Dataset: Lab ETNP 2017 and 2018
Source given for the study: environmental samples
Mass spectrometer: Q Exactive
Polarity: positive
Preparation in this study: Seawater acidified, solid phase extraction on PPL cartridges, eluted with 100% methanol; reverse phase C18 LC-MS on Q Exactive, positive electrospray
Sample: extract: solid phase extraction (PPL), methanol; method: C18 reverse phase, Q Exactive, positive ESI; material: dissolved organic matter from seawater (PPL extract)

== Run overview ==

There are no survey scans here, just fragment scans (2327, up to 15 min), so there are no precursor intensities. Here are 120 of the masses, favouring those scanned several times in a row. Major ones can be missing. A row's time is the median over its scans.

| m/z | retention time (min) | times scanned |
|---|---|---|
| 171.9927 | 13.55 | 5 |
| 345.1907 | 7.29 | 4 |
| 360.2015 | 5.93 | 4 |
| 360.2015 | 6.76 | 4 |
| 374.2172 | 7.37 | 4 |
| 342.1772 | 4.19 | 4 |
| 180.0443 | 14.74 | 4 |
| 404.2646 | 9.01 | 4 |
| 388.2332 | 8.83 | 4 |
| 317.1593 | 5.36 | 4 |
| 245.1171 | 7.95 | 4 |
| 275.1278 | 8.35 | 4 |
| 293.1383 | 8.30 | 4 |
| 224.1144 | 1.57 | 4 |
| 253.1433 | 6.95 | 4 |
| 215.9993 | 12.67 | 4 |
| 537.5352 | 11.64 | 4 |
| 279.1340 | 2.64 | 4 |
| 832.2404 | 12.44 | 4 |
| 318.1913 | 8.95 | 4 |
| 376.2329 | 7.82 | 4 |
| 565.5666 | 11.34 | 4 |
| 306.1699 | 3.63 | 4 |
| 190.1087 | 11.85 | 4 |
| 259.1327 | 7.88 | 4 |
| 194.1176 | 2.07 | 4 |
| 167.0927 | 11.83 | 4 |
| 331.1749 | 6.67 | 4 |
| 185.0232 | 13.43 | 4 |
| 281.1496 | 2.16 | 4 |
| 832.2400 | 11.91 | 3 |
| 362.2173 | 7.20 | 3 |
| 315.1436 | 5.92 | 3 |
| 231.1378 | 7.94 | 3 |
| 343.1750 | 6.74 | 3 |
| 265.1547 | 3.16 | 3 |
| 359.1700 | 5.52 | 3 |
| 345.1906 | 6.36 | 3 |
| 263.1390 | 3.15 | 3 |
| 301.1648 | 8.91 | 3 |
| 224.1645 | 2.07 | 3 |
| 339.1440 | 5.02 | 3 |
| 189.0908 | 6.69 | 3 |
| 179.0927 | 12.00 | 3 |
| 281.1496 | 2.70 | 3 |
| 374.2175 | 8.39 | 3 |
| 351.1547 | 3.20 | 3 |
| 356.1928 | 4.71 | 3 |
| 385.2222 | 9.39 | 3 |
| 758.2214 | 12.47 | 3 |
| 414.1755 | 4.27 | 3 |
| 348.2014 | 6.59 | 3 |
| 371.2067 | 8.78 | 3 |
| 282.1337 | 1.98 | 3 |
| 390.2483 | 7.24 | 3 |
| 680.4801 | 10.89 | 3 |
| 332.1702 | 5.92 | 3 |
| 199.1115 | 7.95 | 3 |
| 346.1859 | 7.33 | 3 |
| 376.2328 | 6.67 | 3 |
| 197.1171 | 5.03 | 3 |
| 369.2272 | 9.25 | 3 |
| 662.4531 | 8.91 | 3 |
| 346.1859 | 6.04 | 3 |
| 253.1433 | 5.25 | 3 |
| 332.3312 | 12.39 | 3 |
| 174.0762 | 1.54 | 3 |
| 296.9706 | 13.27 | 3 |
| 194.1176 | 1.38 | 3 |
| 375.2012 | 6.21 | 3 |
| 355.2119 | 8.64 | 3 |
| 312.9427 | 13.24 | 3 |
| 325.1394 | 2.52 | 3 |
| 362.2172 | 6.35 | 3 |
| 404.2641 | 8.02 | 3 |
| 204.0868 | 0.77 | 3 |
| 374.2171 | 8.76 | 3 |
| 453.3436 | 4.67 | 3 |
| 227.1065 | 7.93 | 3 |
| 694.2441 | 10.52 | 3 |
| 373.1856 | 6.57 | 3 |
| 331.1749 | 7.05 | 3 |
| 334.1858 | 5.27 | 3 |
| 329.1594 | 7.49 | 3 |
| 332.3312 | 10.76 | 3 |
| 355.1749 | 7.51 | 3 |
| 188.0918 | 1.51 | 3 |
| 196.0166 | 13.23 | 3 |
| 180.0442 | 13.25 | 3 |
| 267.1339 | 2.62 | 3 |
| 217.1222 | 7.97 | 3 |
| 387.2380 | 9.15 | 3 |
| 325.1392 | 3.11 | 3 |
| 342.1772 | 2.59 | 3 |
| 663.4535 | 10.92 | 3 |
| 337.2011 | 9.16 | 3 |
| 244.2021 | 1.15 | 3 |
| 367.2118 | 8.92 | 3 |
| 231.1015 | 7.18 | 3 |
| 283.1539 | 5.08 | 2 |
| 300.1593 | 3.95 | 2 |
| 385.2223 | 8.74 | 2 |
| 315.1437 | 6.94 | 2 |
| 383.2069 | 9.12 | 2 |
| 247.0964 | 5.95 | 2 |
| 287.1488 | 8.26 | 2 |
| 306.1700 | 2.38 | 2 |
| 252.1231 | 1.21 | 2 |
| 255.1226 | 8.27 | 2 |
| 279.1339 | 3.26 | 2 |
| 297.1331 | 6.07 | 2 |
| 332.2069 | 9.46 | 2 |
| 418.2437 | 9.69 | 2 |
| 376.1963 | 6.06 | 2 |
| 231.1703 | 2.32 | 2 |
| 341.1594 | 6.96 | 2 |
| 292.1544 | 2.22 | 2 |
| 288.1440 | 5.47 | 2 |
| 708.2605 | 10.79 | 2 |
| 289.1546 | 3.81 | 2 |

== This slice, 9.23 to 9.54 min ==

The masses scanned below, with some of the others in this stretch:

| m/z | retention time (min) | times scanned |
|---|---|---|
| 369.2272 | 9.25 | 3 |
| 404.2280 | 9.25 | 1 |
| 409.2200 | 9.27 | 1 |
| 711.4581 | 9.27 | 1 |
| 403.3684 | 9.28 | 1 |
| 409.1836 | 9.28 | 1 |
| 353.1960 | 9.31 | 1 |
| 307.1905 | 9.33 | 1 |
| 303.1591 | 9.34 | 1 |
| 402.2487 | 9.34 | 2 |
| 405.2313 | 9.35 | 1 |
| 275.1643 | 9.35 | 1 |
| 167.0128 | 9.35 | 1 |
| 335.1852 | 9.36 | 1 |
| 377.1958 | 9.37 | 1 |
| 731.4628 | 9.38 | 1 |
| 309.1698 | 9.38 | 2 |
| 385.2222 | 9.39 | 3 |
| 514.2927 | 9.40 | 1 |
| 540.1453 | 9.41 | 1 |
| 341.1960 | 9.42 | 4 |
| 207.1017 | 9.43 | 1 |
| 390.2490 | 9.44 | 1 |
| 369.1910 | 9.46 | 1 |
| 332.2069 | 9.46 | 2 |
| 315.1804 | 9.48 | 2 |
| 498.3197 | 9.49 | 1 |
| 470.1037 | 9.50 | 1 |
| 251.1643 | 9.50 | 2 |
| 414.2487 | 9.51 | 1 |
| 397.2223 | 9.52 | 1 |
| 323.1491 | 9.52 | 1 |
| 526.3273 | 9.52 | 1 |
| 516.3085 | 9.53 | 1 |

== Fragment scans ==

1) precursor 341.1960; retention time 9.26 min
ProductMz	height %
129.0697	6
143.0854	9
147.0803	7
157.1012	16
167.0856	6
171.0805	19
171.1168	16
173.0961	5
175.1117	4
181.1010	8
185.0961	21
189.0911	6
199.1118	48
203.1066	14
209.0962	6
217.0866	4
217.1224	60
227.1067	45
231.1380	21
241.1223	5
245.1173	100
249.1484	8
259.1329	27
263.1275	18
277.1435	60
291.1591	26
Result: C18H29O6+; most likely C18H28O6 as [M+H]+. No structure assigned.
Peaks: 291.1591: C17H23O4+; 277.1435: C16H21O4+; 263.1275: C15H19O4+; 259.1329: C16H19O3+; 249.1484: C15H21O3+ (C3H8O3 lost); 245.1173: C15H17O3+; 241.1223: C16H17O2+; 231.1380: C15H19O2+; 227.1067: C15H15O2+; 209.0962: C15H13O+; 185.0961: C13H13O+; 181.1010: C14H13+; 175.1117: C12H15O+; 173.0961: C12H13O+; 171.1168: C13H15+; 171.0805: C12H11O+; 167.0856: C13H11+; 157.1012: C12H13+; 147.0803: C10H11O+; 143.0854: C11H11+; 129.0697: C10H9+

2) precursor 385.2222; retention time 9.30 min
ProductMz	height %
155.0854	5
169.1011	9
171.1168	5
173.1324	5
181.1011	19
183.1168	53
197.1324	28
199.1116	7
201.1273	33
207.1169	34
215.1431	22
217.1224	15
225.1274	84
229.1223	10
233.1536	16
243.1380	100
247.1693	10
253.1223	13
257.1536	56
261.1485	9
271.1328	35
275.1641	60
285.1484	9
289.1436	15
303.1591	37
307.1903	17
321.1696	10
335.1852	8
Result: Reads as calcium adduct ion (CaC14H37N2O7+).

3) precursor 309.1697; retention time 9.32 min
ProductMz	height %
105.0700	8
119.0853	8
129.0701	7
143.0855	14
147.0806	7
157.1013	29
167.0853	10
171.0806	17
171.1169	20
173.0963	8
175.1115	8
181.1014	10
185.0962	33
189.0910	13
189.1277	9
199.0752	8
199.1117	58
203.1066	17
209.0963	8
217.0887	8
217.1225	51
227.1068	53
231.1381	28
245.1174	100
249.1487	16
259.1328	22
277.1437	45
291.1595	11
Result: Ion formula C17H25O5+; adduct and structure open.
Peaks: 291.1595: C17H23O4+ (H2O lost); 277.1437: C16H21O4+ (CH4O lost); 259.1328: C16H19O3+; 249.1487: C15H21O3+ (C2H4O2 lost); 245.1174: C15H17O3+; 231.1381: C15H19O2+ (C2H6O3 lost); 227.1068: C15H15O2+; 217.1225: C14H17O2+ (C3H8O3 lost); 209.0963: C15H13O+; 203.1066: C13H15O2+; 199.1117: C14H15O+; 189.1277: C13H17O+; 189.0910: C12H13O2+; 181.1014: C14H13+; 175.1115: C12H15O+; 173.0963: C12H13O+; 171.1169: C13H15+; 167.0853: C13H11+; 157.1013: C12H13+; 147.0806: C10H11O+; 143.0855: C11H11+; 129.0701: C10H9+; 119.0853: C9H11+; 105.0700: C8H9+

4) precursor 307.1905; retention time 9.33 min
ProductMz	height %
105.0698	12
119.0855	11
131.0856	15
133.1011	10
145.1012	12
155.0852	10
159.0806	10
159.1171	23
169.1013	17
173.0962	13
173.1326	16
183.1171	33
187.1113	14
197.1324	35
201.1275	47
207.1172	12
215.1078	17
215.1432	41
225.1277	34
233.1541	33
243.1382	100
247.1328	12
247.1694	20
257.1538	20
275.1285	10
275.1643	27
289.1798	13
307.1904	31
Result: Ion formula C18H27O4+; adduct and structure open.
Peaks: 307.1904: C18H27O4+ precursor; 289.1798: C18H25O3+ (H2O lost); 275.1643: C17H23O3+ (CH4O lost); 257.1538: C17H21O2+; 247.1694: C16H23O2+ (C2H4O2 lost); 247.1328: C15H19O3+ (C3H8O lost); 243.1382: C16H19O2+; 233.1541: C15H21O2+ (C3H6O2 lost); 225.1277: C16H17O+; 215.1432: C15H19O+ (C3H8O3 lost); 207.1172: C16H15+; 201.1275: C14H17O+; 197.1324: C15H17+; 187.1113: C13H15O+; 173.1326: C13H17+; 173.0962: C12H13O+; 159.1171: C12H15+; 159.0806: C11H11O+; 155.0852: C12H11+; 145.1012: C11H13+; 133.1011: C10H13+; 131.0856: C10H11+; 119.0855: C9H11+; 105.0698: C8H9+

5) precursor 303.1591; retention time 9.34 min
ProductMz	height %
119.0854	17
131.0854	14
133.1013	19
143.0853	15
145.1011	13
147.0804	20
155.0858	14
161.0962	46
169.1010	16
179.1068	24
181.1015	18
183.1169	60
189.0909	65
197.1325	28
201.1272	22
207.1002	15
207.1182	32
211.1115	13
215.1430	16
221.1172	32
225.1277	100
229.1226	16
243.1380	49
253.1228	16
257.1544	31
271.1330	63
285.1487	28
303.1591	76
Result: Ion formula C18H23O4+; adduct and structure open.
Peaks: 303.1591: C18H23O4+ precursor; 285.1487: C18H21O3+ (H2O lost); 271.1330: C17H19O3+ (CH4O lost); 257.1544: C17H21O2+ (CH2O2 lost); 253.1228: C17H17O2+; 243.1380: C16H19O2+ (C2H4O2 lost); 229.1226: C15H17O2+ (C3H6O2 lost); 225.1277: C16H17O+ (C2H6O3 lost); 221.1172: C13H17O3+ (C5H6O lost); 215.1430: C15H19O+ (C3H4O3 lost); 211.1115: C15H15O+ (C3H8O3 lost); 201.1272: C14H17O+; 197.1325: C15H17+; 189.0909: C12H13O2+; 183.1169: C14H15+; 181.1015: C14H13+; 179.1068: C11H15O2+; 169.1010: C13H13+; 161.0962: C11H13O+; 155.0858: C12H11+; 147.0804: C10H11O+; 145.1011: C11H13+; 143.0853: C11H11+; 133.1013: C10H13+; 131.0854: C10H11+; 119.0854: C9H11+

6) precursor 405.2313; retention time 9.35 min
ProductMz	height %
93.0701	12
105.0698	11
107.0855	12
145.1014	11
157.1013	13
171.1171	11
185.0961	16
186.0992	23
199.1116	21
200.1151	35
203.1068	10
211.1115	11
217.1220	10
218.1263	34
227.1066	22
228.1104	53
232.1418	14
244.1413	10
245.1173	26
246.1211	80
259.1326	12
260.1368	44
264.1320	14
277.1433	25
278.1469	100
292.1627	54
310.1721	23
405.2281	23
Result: Best ion formula, uncertain: C19H34NO8+. The selected precursor is its M+1 isotope peak.

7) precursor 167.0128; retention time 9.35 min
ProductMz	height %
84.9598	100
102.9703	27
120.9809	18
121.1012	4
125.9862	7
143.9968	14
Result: Likely inorganic or metal-containing ion.

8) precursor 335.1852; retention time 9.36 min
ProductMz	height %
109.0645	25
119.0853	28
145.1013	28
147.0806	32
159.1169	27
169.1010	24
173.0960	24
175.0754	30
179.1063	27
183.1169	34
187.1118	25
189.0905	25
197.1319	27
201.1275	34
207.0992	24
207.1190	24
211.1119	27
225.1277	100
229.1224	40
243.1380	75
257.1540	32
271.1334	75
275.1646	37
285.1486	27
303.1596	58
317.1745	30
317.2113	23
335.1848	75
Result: Ion formula C19H27O5+; adduct and structure open.
Peaks: 335.1848: C19H27O5+ precursor; 317.1745: C19H25O4+ (H2O lost); 303.1596: C18H23O4+ (CH4O lost); 285.1486: C18H21O3+; 275.1646: C17H23O3+ (C2H4O2 lost); 271.1334: C17H19O3+; 257.1540: C17H21O2+ (C2H6O3 lost); 243.1380: C16H19O2+ (C3H8O3 lost); 229.1224: C15H17O2+; 225.1277: C16H17O+; 201.1275: C14H17O+; 197.1319: C15H17+; 189.0905: C12H13O2+; 187.1118: C13H15O+; 183.1169: C14H15+; 179.1063: C11H15O2+; 175.0754: C11H11O2+; 173.0960: C12H13O+; 169.1010: C13H13+; 159.1169: C12H15+; 147.0806: C10H11O+; 145.1013: C11H13+; 119.0853: C9H11+; 109.0645: C7H9O+

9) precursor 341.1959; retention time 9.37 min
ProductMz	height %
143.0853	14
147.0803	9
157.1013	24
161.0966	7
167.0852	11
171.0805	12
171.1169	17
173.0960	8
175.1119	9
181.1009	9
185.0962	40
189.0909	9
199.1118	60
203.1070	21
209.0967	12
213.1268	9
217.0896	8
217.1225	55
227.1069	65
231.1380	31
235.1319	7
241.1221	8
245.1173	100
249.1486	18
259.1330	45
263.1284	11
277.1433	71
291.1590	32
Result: C18H29O6+; most likely C18H28O6 as [M+H]+. No structure assigned.
Peaks: 291.1590: C17H23O4+; 277.1433: C16H21O4+; 263.1284: C15H19O4+; 259.1330: C16H19O3+; 249.1486: C15H21O3+ (C3H8O3 lost); 245.1173: C15H17O3+; 241.1221: C16H17O2+; 231.1380: C15H19O2+; 227.1069: C15H15O2+; 213.1268: C15H17O+; 209.0967: C15H13O+; 185.0962: C13H13O+; 181.1009: C14H13+; 175.1119: C12H15O+; 173.0960: C12H13O+; 171.1169: C13H15+; 171.0805: C12H11O+; 167.0852: C13H11+; 161.0966: C11H13O+; 157.1013: C12H13+; 147.0803: C10H11O+; 143.0853: C11H11+

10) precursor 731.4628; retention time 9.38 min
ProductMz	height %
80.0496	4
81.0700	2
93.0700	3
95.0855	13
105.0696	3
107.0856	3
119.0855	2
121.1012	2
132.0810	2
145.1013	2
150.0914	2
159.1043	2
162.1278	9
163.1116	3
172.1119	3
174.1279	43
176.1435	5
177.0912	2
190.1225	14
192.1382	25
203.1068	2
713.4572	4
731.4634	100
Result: Fragments with one fitting formula: 174.1279 C12H16N+, 172.1119 C12H14N+, 163.1116 C11H15O+, 162.1278 C11H16N+, 121.1012 C9H13+, 107.0856 C8H11+, 105.0696 C8H9+, 95.0855 C7H11+, 93.0700 C7H9+, 80.0496 C5H6N+. Tentative formulas, best first: C44H63N2O7+ 0.17. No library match.

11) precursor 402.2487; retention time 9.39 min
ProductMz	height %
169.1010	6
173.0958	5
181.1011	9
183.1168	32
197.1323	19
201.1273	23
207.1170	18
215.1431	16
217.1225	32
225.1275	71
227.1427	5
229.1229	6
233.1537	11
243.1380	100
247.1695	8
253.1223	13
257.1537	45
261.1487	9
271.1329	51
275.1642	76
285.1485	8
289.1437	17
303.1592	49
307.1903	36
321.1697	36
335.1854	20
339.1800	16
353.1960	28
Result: C20H36NO7+; most likely C20H32O7 as [M+NH4]+. No structure assigned.
Peaks: 353.1960: C19H29O6+; 339.1800: C18H27O6+; 335.1854: C19H27O5+; 321.1697: C18H25O5+; 307.1903: C18H27O4+; 303.1592: C18H23O4+; 289.1437: C17H21O4+; 285.1485: C18H21O3+; 275.1642: C17H23O3+; 271.1329: C17H19O3+; 257.1537: C17H21O2+; 217.1225: C14H17O2+; 215.1431: C15H19O+; 207.1170: C16H15+; 201.1273: C14H17O+; 197.1323: C15H17+; 183.1168: C14H15+; 181.1011: C14H13+; 173.0958: C12H13O+; 169.1010: C13H13+

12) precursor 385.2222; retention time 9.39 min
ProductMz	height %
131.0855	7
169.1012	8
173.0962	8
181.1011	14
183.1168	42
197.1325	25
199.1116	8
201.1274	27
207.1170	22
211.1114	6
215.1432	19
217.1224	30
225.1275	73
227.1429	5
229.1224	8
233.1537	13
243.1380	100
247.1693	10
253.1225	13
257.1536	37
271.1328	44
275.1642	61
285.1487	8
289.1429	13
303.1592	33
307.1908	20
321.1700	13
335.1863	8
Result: Appears at about the same time as scan 11, and the two masses fit one molecule, C20H32O7, as [M+NH4]+ there and [M+H]+ here. Without that clue: Reads as calcium adduct ion (CaC14H37N2O7+).

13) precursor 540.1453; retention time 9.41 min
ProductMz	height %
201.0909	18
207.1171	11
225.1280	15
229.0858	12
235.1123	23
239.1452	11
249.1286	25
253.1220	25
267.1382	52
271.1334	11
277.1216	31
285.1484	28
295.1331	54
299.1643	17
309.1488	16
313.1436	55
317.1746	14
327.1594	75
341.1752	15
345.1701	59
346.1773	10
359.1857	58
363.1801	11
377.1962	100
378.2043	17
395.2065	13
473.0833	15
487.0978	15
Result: Tentative formulas, best first: C24H31NO9PS+ 0.55. If right, neutral C24H30NO9PS, [M+H]+. If C24H31NO9PS+: fragments: 487.0978 C24H24O7PS+, 473.0833 C23H22O7PS+, 377.1962 C21H29O6+, 363.1801 C20H27O6+, 359.1857 C21H27O5+, 345.1701 C20H25O5+, 341.1752 C21H25O4+, 327.1594 C20H23O4+, 317.1746 C19H25O4+, 313.1436 C19H21O4+, 309.1488 C20H21O3+, 299.1643 C19H23O3+, 295.1331 C19H19O3+, 285.1484 C18H21O3+, 277.1216 C19H17O2+, 271.1334 C17H19O3+, 267.1382 C18H19O2+, 253.1220 C17H17O2+, 235.1123 C17H15O+, 229.0858 C14H13O3+, 225.1280 C16H17O+, 207.1171 C16H15+, 201.0909 C13H13O2+. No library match.

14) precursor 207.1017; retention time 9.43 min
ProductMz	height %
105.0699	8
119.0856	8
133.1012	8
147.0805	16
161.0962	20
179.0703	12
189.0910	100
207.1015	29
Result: Ion formula C12H15O3+; adduct and structure open.
Peaks: 207.1015: C12H15O3+ precursor; 189.0910: C12H13O2+ (H2O lost); 179.0703: C10H11O3+ (C2H4 lost); 161.0962: C11H13O+ (CH2O2 lost); 147.0805: C10H11O+ (C2H4O2 lost); 133.1012: C10H13+ (C2H2O3 lost); 119.0856: C9H11+ (C3H4O3 lost); 105.0699: C8H9+

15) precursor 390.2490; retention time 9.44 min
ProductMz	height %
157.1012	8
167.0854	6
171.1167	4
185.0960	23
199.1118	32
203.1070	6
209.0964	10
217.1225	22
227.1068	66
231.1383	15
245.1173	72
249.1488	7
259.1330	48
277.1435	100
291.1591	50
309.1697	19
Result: C19H36NO7+; most likely C19H32O7 as [M+NH4]+. No structure assigned.
Peaks: 309.1697: C17H25O5+; 291.1591: C17H23O4+; 277.1435: C16H21O4+; 259.1330: C16H19O3+; 209.0964: C15H13O+; 203.1070: C13H15O2+; 199.1118: C14H15O+; 185.0960: C13H13O+; 171.1167: C13H15+; 167.0854: C13H11+; 157.1012: C12H13+

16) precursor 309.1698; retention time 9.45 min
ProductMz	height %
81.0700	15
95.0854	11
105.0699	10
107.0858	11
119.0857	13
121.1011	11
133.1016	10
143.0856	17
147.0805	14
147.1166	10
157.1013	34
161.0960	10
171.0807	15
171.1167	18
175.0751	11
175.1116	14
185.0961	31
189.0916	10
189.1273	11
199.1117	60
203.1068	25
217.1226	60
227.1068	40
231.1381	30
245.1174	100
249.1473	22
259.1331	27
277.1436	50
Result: Ion formula C17H25O5+; adduct and structure open.
Peaks: 277.1436: C16H21O4+ (CH4O lost); 259.1331: C16H19O3+; 245.1174: C15H17O3+; 231.1381: C15H19O2+ (C2H6O3 lost); 227.1068: C15H15O2+; 217.1226: C14H17O2+ (C3H8O3 lost); 203.1068: C13H15O2+; 199.1117: C14H15O+; 189.1273: C13H17O+; 189.0916: C12H13O2+; 175.1116: C12H15O+; 175.0751: C11H11O2+; 171.1167: C13H15+; 161.0960: C11H13O+; 157.1013: C12H13+; 147.1166: C11H15+; 147.0805: C10H11O+; 143.0856: C11H11+; 133.1016: C10H13+; 121.1011: C9H13+; 119.0857: C9H11+; 107.0858: C8H11+; 105.0699: C8H9+; 95.0854: C7H11+; 81.0700: C6H9+

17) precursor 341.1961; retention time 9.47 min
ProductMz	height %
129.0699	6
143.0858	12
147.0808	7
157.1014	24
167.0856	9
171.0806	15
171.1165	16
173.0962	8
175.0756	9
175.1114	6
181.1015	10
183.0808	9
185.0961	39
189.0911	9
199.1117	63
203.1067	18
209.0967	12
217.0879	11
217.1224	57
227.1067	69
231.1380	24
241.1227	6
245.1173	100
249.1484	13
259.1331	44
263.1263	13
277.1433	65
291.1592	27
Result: C18H29O6+; most likely C18H28O6 as [M+H]+. No structure assigned.
Peaks: 291.1592: C17H23O4+; 277.1433: C16H21O4+; 259.1331: C16H19O3+; 249.1484: C15H21O3+ (C3H8O3 lost); 245.1173: C15H17O3+; 241.1227: C16H17O2+; 231.1380: C15H19O2+; 227.1067: C15H15O2+; 209.0967: C15H13O+; 185.0961: C13H13O+; 183.0808: C13H11O+; 181.1015: C14H13+; 175.1114: C12H15O+; 175.0756: C11H11O2+; 173.0962: C12H13O+; 171.1165: C13H15+; 171.0806: C12H11O+; 167.0856: C13H11+; 157.1014: C12H13+; 147.0808: C10H11O+; 143.0858: C11H11+; 129.0699: C10H9+

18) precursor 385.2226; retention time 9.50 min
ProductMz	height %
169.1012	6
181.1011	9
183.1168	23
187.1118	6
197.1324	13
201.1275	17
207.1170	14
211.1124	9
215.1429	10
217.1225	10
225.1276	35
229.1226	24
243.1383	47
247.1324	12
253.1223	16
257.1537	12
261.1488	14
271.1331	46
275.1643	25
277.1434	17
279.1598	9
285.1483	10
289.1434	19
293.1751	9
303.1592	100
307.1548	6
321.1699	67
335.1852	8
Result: Comes out with scan 11, and together they fit one molecule, C20H32O7, as [M+NH4]+ there and [M+H]+ here. Going by this scan only: Reads as calcium adduct ion (CaC14H37N2O7+).

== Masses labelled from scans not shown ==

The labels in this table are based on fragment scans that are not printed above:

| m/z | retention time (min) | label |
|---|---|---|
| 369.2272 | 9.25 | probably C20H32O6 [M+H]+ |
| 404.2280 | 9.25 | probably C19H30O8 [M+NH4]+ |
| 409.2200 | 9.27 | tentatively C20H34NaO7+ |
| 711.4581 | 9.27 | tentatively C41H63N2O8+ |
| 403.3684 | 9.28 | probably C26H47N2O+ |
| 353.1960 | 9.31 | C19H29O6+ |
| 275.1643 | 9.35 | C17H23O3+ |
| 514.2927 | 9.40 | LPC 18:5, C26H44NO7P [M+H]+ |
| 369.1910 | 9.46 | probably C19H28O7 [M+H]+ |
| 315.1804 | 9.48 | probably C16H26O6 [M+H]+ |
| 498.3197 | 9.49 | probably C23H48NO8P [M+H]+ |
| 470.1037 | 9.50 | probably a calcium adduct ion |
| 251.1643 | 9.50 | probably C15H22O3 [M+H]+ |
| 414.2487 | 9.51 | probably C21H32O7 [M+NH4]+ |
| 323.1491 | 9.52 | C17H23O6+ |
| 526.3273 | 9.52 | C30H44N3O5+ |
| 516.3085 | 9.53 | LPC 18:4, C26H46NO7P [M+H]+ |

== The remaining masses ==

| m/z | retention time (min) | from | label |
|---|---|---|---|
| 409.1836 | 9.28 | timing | probably [M+Na]+ of the molecule that gives 404.2280 (C19H30O8) |
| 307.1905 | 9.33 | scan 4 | C18H27O4+ |
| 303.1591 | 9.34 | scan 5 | C18H23O4+ |
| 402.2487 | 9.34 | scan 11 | probably C20H32O7 [M+NH4]+ |
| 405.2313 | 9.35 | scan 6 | perhaps an isotope peak of C19H34NO8+ |
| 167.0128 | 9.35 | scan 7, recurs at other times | probably an inorganic or metal-containing ion (perhaps background, or a peak's tail) |
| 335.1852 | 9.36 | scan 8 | C19H27O5+ |
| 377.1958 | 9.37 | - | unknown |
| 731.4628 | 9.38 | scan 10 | unknown |
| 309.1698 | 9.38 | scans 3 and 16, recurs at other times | C17H25O5+ (perhaps background, or a peak's tail) |
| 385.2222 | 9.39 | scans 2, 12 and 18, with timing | probably [M+H]+ of the molecule that gives 402.2487 (C20H32O7) |
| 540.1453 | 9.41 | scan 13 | unknown |
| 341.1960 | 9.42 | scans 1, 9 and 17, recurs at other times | probably C18H28O6 [M+H]+ (perhaps background, or a peak's tail) |
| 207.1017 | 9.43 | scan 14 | C12H15O3+ |
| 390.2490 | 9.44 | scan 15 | probably C19H32O7 [M+NH4]+ |
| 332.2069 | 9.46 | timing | probably [M+NH4]+ of the molecule that gives 315.1804 (C16H26O6) |
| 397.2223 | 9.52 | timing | probably [M+H]+ of the molecule that gives 414.2487 (C21H32O7) |

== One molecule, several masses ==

- At 9.25 min, 2 masses probably come from one molecule, C19H30O8: 404.2280 [M+NH4]+ and 409.1836 [M+Na]+.
- At 9.34 min, 2 masses probably come from one molecule, C20H32O7: 402.2487 [M+NH4]+ and 385.2222 [M+H]+.
- At 9.48 min, 2 masses probably come from one molecule, C16H26O6: 315.1804 [M+H]+ and 332.2069 [M+NH4]+.
- At 9.51 min, 2 masses probably come from one molecule, C21H32O7: 414.2487 [M+NH4]+ and 397.2223 [M+H]+.